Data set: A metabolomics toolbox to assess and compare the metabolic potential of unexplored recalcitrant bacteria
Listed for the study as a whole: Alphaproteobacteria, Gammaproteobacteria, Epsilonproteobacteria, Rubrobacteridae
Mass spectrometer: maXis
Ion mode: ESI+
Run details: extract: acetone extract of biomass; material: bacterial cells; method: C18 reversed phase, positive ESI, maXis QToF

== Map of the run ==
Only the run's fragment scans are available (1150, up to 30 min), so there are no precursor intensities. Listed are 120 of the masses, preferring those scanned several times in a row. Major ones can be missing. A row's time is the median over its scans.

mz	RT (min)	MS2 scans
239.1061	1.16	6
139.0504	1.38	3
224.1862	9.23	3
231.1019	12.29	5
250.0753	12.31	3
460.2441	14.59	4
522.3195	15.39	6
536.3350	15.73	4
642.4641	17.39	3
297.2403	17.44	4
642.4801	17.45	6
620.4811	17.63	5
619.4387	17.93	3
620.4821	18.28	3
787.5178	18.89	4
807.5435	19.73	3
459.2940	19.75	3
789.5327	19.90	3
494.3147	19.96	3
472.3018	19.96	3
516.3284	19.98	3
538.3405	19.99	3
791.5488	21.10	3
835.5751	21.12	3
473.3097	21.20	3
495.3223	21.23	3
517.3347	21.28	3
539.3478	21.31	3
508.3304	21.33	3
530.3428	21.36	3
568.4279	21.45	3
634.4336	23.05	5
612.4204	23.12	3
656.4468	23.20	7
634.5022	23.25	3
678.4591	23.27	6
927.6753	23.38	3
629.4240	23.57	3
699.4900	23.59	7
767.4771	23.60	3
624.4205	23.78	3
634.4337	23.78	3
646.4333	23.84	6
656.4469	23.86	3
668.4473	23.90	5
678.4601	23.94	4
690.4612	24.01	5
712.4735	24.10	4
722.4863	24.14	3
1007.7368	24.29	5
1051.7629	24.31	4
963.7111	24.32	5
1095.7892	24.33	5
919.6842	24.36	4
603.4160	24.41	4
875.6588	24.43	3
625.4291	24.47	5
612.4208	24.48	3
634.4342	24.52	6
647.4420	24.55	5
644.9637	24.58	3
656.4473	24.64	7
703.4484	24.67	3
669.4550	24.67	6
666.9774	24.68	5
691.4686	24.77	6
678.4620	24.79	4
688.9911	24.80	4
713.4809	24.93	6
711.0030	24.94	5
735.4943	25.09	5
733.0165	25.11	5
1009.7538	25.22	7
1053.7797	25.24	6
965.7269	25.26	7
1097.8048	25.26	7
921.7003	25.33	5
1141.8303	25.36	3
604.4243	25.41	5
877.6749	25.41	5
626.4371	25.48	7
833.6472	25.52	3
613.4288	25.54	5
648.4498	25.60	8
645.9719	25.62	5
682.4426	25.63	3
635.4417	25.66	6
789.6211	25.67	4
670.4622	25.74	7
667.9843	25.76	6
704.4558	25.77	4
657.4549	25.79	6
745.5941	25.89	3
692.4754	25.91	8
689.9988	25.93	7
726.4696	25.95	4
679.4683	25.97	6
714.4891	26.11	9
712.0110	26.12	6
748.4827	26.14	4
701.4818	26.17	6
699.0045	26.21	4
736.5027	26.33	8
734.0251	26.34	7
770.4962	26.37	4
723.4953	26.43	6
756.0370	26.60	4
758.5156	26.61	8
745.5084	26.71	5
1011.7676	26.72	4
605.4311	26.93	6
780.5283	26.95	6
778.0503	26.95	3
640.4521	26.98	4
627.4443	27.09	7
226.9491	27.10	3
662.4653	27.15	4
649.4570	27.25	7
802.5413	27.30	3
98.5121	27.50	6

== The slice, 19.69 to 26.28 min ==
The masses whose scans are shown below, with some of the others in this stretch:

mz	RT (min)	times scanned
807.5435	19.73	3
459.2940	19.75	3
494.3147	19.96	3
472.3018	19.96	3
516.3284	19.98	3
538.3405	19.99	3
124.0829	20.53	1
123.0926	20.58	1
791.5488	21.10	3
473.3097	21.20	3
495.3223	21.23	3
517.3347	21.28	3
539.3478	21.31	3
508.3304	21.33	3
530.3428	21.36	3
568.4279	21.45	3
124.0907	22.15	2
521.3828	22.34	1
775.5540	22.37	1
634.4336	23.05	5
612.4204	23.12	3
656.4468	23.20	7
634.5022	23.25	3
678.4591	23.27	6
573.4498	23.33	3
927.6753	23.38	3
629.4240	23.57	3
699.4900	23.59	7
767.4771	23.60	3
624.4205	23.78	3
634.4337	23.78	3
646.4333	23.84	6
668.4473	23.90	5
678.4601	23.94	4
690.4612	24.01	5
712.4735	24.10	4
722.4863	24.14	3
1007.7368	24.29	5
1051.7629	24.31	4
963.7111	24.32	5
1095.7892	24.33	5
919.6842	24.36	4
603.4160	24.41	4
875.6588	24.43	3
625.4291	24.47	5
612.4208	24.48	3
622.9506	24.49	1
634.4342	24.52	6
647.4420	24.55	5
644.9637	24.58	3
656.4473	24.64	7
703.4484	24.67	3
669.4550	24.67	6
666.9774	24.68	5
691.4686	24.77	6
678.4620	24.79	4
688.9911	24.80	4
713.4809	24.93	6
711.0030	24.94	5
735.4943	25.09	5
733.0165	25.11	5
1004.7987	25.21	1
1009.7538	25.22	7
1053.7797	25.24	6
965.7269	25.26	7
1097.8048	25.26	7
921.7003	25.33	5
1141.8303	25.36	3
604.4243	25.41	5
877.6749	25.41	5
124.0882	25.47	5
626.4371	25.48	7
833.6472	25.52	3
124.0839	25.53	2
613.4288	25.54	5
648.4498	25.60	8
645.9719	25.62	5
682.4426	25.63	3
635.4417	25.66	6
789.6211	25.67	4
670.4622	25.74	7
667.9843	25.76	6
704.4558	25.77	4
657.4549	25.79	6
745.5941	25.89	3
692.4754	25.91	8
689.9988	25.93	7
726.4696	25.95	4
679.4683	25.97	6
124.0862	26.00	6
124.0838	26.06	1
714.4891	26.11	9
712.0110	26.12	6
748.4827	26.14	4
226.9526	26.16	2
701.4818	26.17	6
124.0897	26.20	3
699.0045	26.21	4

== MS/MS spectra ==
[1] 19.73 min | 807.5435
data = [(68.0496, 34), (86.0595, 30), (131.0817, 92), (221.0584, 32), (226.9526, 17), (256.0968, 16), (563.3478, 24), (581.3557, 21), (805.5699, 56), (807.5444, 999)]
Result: By mass alone: 86.0595 C4H8NO+, 68.0496 C4H6N+.

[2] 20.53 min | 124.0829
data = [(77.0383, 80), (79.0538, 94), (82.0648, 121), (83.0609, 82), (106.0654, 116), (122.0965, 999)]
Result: No confident match or formula.

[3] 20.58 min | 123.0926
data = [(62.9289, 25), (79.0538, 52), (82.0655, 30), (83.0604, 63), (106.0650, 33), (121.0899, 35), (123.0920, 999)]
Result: Neutral losses: NH3 to 106.0650. Ion formula probably C7H11N2+. This scan alone may not settle the call. Confidence 0.82.

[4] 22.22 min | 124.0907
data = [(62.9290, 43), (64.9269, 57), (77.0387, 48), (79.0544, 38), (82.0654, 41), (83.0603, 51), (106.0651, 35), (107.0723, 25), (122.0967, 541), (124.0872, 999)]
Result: Unassigned.

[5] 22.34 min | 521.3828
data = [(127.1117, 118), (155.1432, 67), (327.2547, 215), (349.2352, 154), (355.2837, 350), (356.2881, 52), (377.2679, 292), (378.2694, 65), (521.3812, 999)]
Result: Peaks explained: 377.2679 C21H38NaO4+, 349.2352 C19H34NaO4+, 327.2547 C19H35O4+, 127.1117 C8H15O+. Ion formula probably C29H54NaO6+.

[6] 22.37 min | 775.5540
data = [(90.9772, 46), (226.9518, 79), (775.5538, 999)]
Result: Ion formula probably C40H80NaO12+. Another ion of the same compound would help confirm this.

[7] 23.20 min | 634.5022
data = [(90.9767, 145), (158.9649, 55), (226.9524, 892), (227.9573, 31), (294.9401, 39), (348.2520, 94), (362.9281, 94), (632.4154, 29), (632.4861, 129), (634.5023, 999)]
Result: Reads as inorganic or metal-containing ion. Confidence 0.80.

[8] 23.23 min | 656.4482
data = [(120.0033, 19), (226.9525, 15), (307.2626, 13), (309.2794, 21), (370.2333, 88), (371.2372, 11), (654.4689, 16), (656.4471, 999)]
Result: Ranked ion formulas (unconfirmed): C34H62N3O9+, score 0.09.

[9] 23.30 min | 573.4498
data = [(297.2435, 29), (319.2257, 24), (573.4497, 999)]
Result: Ion formula probably C34H62NaO5+.

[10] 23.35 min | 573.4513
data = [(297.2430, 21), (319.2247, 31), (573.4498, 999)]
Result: Fragment formulas: 319.2247 C18H32NaO3+, 297.2430 C18H33O3+. Ion formula probably C34H62NaO5+.

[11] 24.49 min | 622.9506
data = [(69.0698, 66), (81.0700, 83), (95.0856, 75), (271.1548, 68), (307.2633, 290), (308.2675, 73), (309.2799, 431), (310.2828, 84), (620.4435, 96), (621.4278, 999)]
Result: By mass alone: 95.0856 C7H11+, 81.0700 C6H9+, 69.0698 C5H9+.

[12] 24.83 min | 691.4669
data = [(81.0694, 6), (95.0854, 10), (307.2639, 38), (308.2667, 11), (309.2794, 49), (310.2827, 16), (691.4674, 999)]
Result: By mass alone: 95.0854 C7H11+, 81.0694 C6H9+.

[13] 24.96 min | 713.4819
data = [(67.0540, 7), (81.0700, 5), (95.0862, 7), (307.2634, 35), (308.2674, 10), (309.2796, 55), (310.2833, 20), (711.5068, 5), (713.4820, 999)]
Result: By mass alone: 95.0862 C7H11+, 81.0700 C6H9+, 67.0540 C5H7+.

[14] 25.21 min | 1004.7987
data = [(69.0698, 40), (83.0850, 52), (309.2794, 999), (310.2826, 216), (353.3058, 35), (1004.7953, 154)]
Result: Fragments: 309.2794 C20H37O2+, 83.0850 C6H11+, 69.0698 C5H9+. C56H110NO13+; most likely C56H106O13 as [M+NH4]+. No structure assigned. Confidence 0.76.
Candidates for C56H106O13 [M+NH4]+, with the chance of each: CCCCCCCCC=CCCCCCCCC(=O)OCCOCCOCCOCCOCCOCCOCCOCCOCCOCCOC(=O)CCCCCCCC=CCCCCCCCC (in silico), p=0.14 | something else, p=0.86

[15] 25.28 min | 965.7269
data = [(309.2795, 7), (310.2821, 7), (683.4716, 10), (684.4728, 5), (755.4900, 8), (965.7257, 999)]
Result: Fragment formulas: 755.4900 C39H72NaO12+, 309.2795 C20H37O2+. Likely CCCCCCCCC=CCCCCCCCC(=O)OCCOCCOCCOCCOCCOCCOCCOCCOCCOC(=O)CCCCCCCC=CCCCCCCCC or a close isomer (C54H102O12, [M+Na]+). Confidence 0.72.

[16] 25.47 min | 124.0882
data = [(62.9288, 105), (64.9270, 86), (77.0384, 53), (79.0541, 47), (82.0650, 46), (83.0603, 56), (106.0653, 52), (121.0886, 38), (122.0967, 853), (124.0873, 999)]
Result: Assigned product ions: 83.0603 C4H7N2+, 82.0650 C5H8N+. Ion formula probably C6H10N3+.

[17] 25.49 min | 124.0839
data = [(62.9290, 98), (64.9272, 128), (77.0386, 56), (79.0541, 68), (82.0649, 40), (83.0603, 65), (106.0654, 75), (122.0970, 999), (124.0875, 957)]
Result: No annotation.

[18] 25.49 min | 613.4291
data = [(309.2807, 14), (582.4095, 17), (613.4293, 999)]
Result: C32H62NaO9+; most likely C32H62O9 as [M+Na]+. No structure assigned. This scan alone may not settle the call. Confidence 0.73.
Candidates for C32H62O9 [M+Na]+, with the chance of each: CCCCCCCCC=CCCCCCCCC(=O)OCCOCCOCCOCCOCCOCCOCCO (in silico), p=0.15 | something else, p=0.85

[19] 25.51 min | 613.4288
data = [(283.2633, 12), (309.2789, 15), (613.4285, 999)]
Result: Peaks explained: 309.2789 C20H37O2+, 283.2633 C18H35O2+. C32H62NaO9+; most likely C32H62O9 as [M+Na]+. No structure assigned. Confidence 0.80.
Candidates for C32H62O9 [M+Na]+, with the chance of each: CCCCCCCCC=CCCCCCCCC(=O)OCCOCCOCCOCCOCCOCCOCCO (in silico), p=0.19 | something else, p=0.81

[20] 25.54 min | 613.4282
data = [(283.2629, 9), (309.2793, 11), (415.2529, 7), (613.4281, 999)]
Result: C32H62NaO9+; most likely C32H62O9 as [M+Na]+. No structure assigned. This scan alone may not settle the call. Confidence 0.73.
Candidates for C32H62O9 [M+Na]+, with the chance of each: CCCCCCCCC=CCCCCCCCC(=O)OCCOCCOCCOCCOCCOCCOCCO (in silico), p=0.15 | something else, p=0.85

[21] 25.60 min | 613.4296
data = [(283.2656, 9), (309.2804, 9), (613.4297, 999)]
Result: C32H62NaO9+; most likely C32H62O9 as [M+Na]+. No structure assigned. Confidence 0.80.
Candidates for C32H62O9 [M+Na]+, with the chance of each: CCCCCCCCC=CCCCCCCCC(=O)OCCOCCOCCOCCOCCOCCOCCO (in silico), p=0.19 | something else, p=0.81

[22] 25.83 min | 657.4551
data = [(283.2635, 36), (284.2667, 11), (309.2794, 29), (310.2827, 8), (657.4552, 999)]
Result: Assigned product ions: 309.2794 C20H37O2+, 283.2635 C18H35O2+. Likely CCCCCCCCC=CCCCCCCCC(=O)OCCOCCOCCOCCOCCOCCOCCOCCO or a close isomer (C34H66O10, [M+Na]+). Confidence 0.71.

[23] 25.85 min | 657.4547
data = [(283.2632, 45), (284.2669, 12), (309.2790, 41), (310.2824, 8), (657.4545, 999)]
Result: Peaks explained: 309.2790 C20H37O2+, 283.2632 C18H35O2+. Likely CCCCCCCCC=CCCCCCCCC(=O)OCCOCCOCCOCCOCCOCCOCCOCCO or a close isomer (C34H66O10, [M+Na]+). Confidence 0.71.

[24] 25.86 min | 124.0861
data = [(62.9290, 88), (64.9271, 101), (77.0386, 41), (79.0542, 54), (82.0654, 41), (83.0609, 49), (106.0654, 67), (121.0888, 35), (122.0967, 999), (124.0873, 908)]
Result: Ion formula probably C6H10N3+. This spectrum alone may not be enough to confirm it.

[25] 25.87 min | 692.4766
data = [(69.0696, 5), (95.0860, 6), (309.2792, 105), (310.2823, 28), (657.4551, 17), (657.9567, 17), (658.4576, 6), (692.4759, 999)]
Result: By mass alone: 95.0860 C7H11+, 69.0696 C5H9+.

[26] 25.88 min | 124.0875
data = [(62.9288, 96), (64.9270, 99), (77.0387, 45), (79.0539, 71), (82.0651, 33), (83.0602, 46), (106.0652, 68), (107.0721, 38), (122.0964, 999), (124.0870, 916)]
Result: Ion formula probably C6H10N3+. This spectrum alone may not be enough to confirm it.

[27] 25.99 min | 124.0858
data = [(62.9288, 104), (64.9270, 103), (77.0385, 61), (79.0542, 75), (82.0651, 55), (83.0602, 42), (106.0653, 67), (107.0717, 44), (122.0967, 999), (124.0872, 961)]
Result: By mass alone: 82.0651 C5H8N+, 79.0542 C6H7+, 77.0385 C6H5+.

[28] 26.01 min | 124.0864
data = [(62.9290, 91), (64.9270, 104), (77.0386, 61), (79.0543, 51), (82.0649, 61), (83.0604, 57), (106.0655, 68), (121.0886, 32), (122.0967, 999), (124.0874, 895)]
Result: Ion formula probably C6H10N3+. This spectrum alone may not be enough to confirm it.

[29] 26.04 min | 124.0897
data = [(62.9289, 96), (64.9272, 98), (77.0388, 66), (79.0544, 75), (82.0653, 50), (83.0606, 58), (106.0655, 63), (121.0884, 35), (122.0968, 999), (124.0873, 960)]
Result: By mass alone: 79.0544 C6H7+.

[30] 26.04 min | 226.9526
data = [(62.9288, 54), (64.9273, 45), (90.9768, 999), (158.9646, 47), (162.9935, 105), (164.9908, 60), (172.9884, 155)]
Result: Reads as salt cluster ion. Confidence 0.97.

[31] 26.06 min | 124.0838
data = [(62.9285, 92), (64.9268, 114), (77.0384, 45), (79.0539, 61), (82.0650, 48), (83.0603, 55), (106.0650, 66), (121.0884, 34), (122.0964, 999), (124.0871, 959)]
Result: No confident match or formula.

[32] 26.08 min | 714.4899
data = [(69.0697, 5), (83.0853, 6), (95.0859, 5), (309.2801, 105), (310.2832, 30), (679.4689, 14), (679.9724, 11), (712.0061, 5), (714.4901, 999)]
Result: By mass alone: 95.0859 C7H11+, 83.0853 C6H11+, 69.0697 C5H9+.

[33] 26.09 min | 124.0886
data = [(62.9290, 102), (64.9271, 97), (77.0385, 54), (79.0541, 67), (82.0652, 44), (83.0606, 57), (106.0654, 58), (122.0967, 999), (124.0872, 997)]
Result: By mass alone: 83.0606 C4H7N2+, 79.0541 C6H7+, 77.0385 C6H5+.

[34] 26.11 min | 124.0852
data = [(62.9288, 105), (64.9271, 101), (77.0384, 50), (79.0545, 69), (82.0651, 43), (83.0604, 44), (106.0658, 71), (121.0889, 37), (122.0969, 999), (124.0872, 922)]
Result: By mass alone: 77.0384 C6H5+.

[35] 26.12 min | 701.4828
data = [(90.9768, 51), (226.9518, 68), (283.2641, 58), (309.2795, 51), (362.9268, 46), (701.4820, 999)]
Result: Peaks explained: 309.2795 C20H37O2+, 283.2641 C18H35O2+. Ion formula probably C36H70NaO11+.

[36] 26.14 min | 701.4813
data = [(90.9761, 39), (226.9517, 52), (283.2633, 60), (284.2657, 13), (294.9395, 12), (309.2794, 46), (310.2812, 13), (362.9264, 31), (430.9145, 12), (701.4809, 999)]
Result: Fragment formulas: 309.2794 C20H37O2+, 283.2633 C18H35O2+. [M+Na]+ of C36H70O11; a weak lead is CCCCCCCCC=CCCCCCCCC(=O)OCCOCCOCCOCCOCCOCCOCCOCCOCCO or something close to it.

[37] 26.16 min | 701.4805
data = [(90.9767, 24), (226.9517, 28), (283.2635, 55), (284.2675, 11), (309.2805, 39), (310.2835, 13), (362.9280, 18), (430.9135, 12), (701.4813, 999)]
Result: Fragment formulas: 309.2805 C20H37O2+, 283.2635 C18H35O2+. [M+Na]+ of C36H70O11; a weak lead is CCCCCCCCC=CCCCCCCCC(=O)OCCOCCOCCOCCOCCOCCOCCOCCOCCO or something close to it.

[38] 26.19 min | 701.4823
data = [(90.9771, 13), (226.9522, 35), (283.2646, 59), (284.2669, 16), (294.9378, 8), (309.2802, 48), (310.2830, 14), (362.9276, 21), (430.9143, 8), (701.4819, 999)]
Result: Fragments: 309.2802 C20H37O2+, 283.2646 C18H35O2+. [M+Na]+ of C36H70O11; a weak lead is CCCCCCCCC=CCCCCCCCC(=O)OCCOCCOCCOCCOCCOCCOCCOCCOCCO or something close to it.

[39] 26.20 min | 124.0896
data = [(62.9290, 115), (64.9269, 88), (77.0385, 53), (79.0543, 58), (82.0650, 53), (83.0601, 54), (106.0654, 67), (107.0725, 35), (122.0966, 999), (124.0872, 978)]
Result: By mass alone: 79.0543 C6H7+.

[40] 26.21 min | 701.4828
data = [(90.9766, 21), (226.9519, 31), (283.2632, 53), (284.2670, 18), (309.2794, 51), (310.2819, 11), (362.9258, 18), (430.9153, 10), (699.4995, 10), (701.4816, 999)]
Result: Assigned product ions: 309.2794 C20H37O2+, 283.2632 C18H35O2+. [M+Na]+ of C36H70O11; a weak lead is CCCCCCCCC=CCCCCCCCC(=O)OCCOCCOCCOCCOCCOCCOCCOCCOCCO or something close to it.

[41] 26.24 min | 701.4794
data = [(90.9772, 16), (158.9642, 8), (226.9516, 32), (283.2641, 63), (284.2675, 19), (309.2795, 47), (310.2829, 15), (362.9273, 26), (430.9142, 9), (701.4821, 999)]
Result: [M+Na]+ of C36H70O11; a weak lead is CCCCCCCCC=CCCCCCCCC(=O)OCCOCCOCCOCCOCCOCCOCCOCCOCCO or something close to it.

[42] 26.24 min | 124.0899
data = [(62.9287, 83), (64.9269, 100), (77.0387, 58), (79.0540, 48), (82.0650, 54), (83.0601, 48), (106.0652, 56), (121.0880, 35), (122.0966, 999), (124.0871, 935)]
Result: No annotation.

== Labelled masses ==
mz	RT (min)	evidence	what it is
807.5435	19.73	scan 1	unassigned
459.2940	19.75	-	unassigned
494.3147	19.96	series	likely a PEG-type polymer or detergent, one of a series 44.026 Da apart in neutral mass
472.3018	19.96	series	likely a PEG-type polymer or detergent, one of a series 44.026 Da apart in neutral mass
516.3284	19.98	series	likely a PEG-type polymer or detergent, one of a series 44.026 Da apart in neutral mass
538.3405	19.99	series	likely a PEG-type polymer or detergent, one of a series 44.026 Da apart in neutral mass
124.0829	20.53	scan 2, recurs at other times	unassigned (perhaps background, or a peak's tail)
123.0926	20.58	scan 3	tentatively C7H11N2+
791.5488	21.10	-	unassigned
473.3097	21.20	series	likely a PEG-type polymer or detergent, one of a series 44.026 Da apart in neutral mass
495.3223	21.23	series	likely a PEG-type polymer or detergent, one of a series 44.026 Da apart in neutral mass
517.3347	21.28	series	likely a PEG-type polymer or detergent, one of a series 44.026 Da apart in neutral mass
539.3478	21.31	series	likely a PEG-type polymer or detergent, one of a series 44.026 Da apart in neutral mass
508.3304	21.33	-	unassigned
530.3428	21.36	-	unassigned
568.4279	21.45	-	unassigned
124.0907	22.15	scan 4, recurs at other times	unassigned (perhaps background, or a peak's tail)
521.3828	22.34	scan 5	tentatively C29H54NaO6+
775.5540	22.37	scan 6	tentatively C40H80NaO12+
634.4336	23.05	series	likely a PEG-type polymer or detergent, one of a series 44.026 Da apart in neutral mass
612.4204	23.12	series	likely a PEG-type polymer or detergent, one of a series 44.026 Da apart in neutral mass
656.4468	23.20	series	likely a PEG-type polymer or detergent, one of a series 44.026 Da apart in neutral mass
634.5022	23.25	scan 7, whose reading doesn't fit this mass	unassigned
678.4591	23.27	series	likely a PEG-type polymer or detergent, one of a series 44.026 Da apart in neutral mass
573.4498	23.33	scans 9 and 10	tentatively C34H62NaO5+
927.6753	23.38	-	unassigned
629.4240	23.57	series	likely a PEG-type polymer or detergent, one of a series 44.026 Da apart in neutral mass
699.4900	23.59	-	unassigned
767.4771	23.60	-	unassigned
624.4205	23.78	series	likely a PEG-type polymer or detergent, one of a series 44.026 Da apart in neutral mass
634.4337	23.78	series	likely a PEG-type polymer or detergent, one of a series 44.026 Da apart in neutral mass
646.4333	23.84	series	likely a PEG-type polymer or detergent, one of a series 44.026 Da apart in neutral mass
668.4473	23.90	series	likely a PEG-type polymer or detergent, one of a series 44.026 Da apart in neutral mass
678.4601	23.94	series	likely a PEG-type polymer or detergent, one of a series 44.026 Da apart in neutral mass
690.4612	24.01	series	likely a PEG-type polymer or detergent, one of a series 44.026 Da apart in neutral mass
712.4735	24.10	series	likely a PEG-type polymer or detergent, one of a series 44.026 Da apart in neutral mass
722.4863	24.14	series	likely a PEG-type polymer or detergent, one of a series 44.026 Da apart in neutral mass
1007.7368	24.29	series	likely a PEG-type polymer or detergent, one of a series 44.026 Da apart in neutral mass
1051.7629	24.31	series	likely a PEG-type polymer or detergent, one of a series 44.026 Da apart in neutral mass
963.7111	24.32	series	likely a PEG-type polymer or detergent, one of a series 44.026 Da apart in neutral mass
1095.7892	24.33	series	likely a PEG-type polymer or detergent, one of a series 44.026 Da apart in neutral mass
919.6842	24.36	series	likely a PEG-type polymer or detergent, one of a series 44.026 Da apart in neutral mass
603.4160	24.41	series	likely a PEG-type polymer or detergent, one of a series 44.026 Da apart in neutral mass
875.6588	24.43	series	likely a PEG-type polymer or detergent, one of a series 44.026 Da apart in neutral mass
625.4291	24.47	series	likely a PEG-type polymer or detergent, one of a series 44.026 Da apart in neutral mass
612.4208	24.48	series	likely a PEG-type polymer or detergent, one of a series 44.026 Da apart in neutral mass
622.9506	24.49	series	likely a PEG-type polymer or detergent, one of a series 44.026 Da apart in neutral mass
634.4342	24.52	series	likely a PEG-type polymer or detergent, one of a series 44.026 Da apart in neutral mass
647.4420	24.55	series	likely a PEG-type polymer or detergent, one of a series 44.026 Da apart in neutral mass
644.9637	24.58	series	likely a PEG-type polymer or detergent, one of a series 44.026 Da apart in neutral mass
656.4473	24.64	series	likely a PEG-type polymer or detergent, one of a series 44.026 Da apart in neutral mass
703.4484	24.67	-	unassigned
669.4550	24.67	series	likely a PEG-type polymer or detergent, one of a series 44.026 Da apart in neutral mass
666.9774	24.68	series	likely a PEG-type polymer or detergent, one of a series 44.026 Da apart in neutral mass
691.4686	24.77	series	likely a PEG-type polymer or detergent, one of a series 44.026 Da apart in neutral mass
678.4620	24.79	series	likely a PEG-type polymer or detergent, one of a series 44.026 Da apart in neutral mass
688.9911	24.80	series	likely a PEG-type polymer or detergent, one of a series 44.026 Da apart in neutral mass
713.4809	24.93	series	likely a PEG-type polymer or detergent, one of a series 44.026 Da apart in neutral mass
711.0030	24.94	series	likely a PEG-type polymer or detergent, one of a series 44.026 Da apart in neutral mass
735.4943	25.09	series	likely a PEG-type polymer or detergent, one of a series 44.026 Da apart in neutral mass
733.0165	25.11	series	likely a PEG-type polymer or detergent, one of a series 44.026 Da apart in neutral mass
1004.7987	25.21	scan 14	probably C56H106O13 [M+NH4]+
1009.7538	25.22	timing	probably [M+Na]+ of the molecule that gives 1004.7987 (C56H106O13)
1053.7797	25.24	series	likely a PEG-type polymer or detergent, one of a series 44.026 Da apart in neutral mass
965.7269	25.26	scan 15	likely CCCCCCCCC=CCCCCCCCC(=O)OCCOCCOCCOCCOCCOCCOCCOCCOCCOC(=O)CCCCCCCC=CCCCCCCCC or an isomer, C54H102O12 [M+Na]+, usually a lab contaminant
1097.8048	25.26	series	likely a PEG-type polymer or detergent, one of a series 44.026 Da apart in neutral mass
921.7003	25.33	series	likely a PEG-type polymer or detergent, one of a series 44.026 Da apart in neutral mass
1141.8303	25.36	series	likely a PEG-type polymer or detergent, one of a series 44.026 Da apart in neutral mass
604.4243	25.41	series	likely a PEG-type polymer or detergent, one of a series 44.026 Da apart in neutral mass
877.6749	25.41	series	likely a PEG-type polymer or detergent, one of a series 44.026 Da apart in neutral mass
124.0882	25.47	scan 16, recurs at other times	tentatively C6H10N3+ (perhaps background, or a peak's tail)
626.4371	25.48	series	likely a PEG-type polymer or detergent, one of a series 44.026 Da apart in neutral mass
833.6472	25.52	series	likely a PEG-type polymer or detergent, one of a series 44.026 Da apart in neutral mass
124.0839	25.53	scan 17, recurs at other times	unassigned (perhaps background, or a peak's tail)
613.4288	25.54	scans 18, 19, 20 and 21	probably C32H62O9 [M+Na]+, in a PEG-type series, so probably a contaminant
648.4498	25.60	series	likely a PEG-type polymer or detergent, one of a series 44.026 Da apart in neutral mass
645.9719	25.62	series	likely a PEG-type polymer or detergent, one of a series 44.026 Da apart in neutral mass
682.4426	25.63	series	likely a PEG-type polymer or detergent, one of a series 44.026 Da apart in neutral mass
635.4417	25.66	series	likely a PEG-type polymer or detergent, one of a series 44.026 Da apart in neutral mass
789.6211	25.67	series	likely a PEG-type polymer or detergent, one of a series 44.026 Da apart in neutral mass
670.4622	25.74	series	likely a PEG-type polymer or detergent, one of a series 44.026 Da apart in neutral mass
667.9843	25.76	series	likely a PEG-type polymer or detergent, one of a series 44.026 Da apart in neutral mass
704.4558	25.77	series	likely a PEG-type polymer or detergent, one of a series 44.026 Da apart in neutral mass
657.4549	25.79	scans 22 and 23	likely CCCCCCCCC=CCCCCCCCC(=O)OCCOCCOCCOCCOCCOCCOCCOCCO or an isomer, C34H66O10 [M+Na]+, usually a lab contaminant
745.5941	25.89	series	likely a PEG-type polymer or detergent, one of a series 44.026 Da apart in neutral mass
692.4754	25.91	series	likely a PEG-type polymer or detergent, one of a series 44.026 Da apart in neutral mass
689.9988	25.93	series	likely a PEG-type polymer or detergent, one of a series 44.026 Da apart in neutral mass
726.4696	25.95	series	likely a PEG-type polymer or detergent, one of a series 44.026 Da apart in neutral mass
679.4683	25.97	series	likely a PEG-type polymer or detergent, one of a series 44.026 Da apart in neutral mass
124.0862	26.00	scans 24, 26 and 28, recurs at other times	tentatively C6H10N3+ (perhaps background, or a peak's tail)
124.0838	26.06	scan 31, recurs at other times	unassigned (perhaps background, or a peak's tail)
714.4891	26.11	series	likely a PEG-type polymer or detergent, one of a series 44.026 Da apart in neutral mass
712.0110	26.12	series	likely a PEG-type polymer or detergent, one of a series 44.026 Da apart in neutral mass
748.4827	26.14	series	likely a PEG-type polymer or detergent, one of a series 44.026 Da apart in neutral mass
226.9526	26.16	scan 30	probably a salt cluster ion
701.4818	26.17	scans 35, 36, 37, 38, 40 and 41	tentatively CCCCCCCCC=CCCCCCCCC(=O)OCCOCCOCCOCCOCCOCCOCCOCCOCCO or an isomer, C36H70O11 [M+Na]+, usually a lab contaminant
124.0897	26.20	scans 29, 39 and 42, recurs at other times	unassigned (perhaps background, or a peak's tail)
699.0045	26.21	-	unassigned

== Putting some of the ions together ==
- At 25.21 min, 2 masses probably come from one molecule, C56H106O13: 1004.7987 [M+NH4]+ and 1009.7538 [M+Na]+.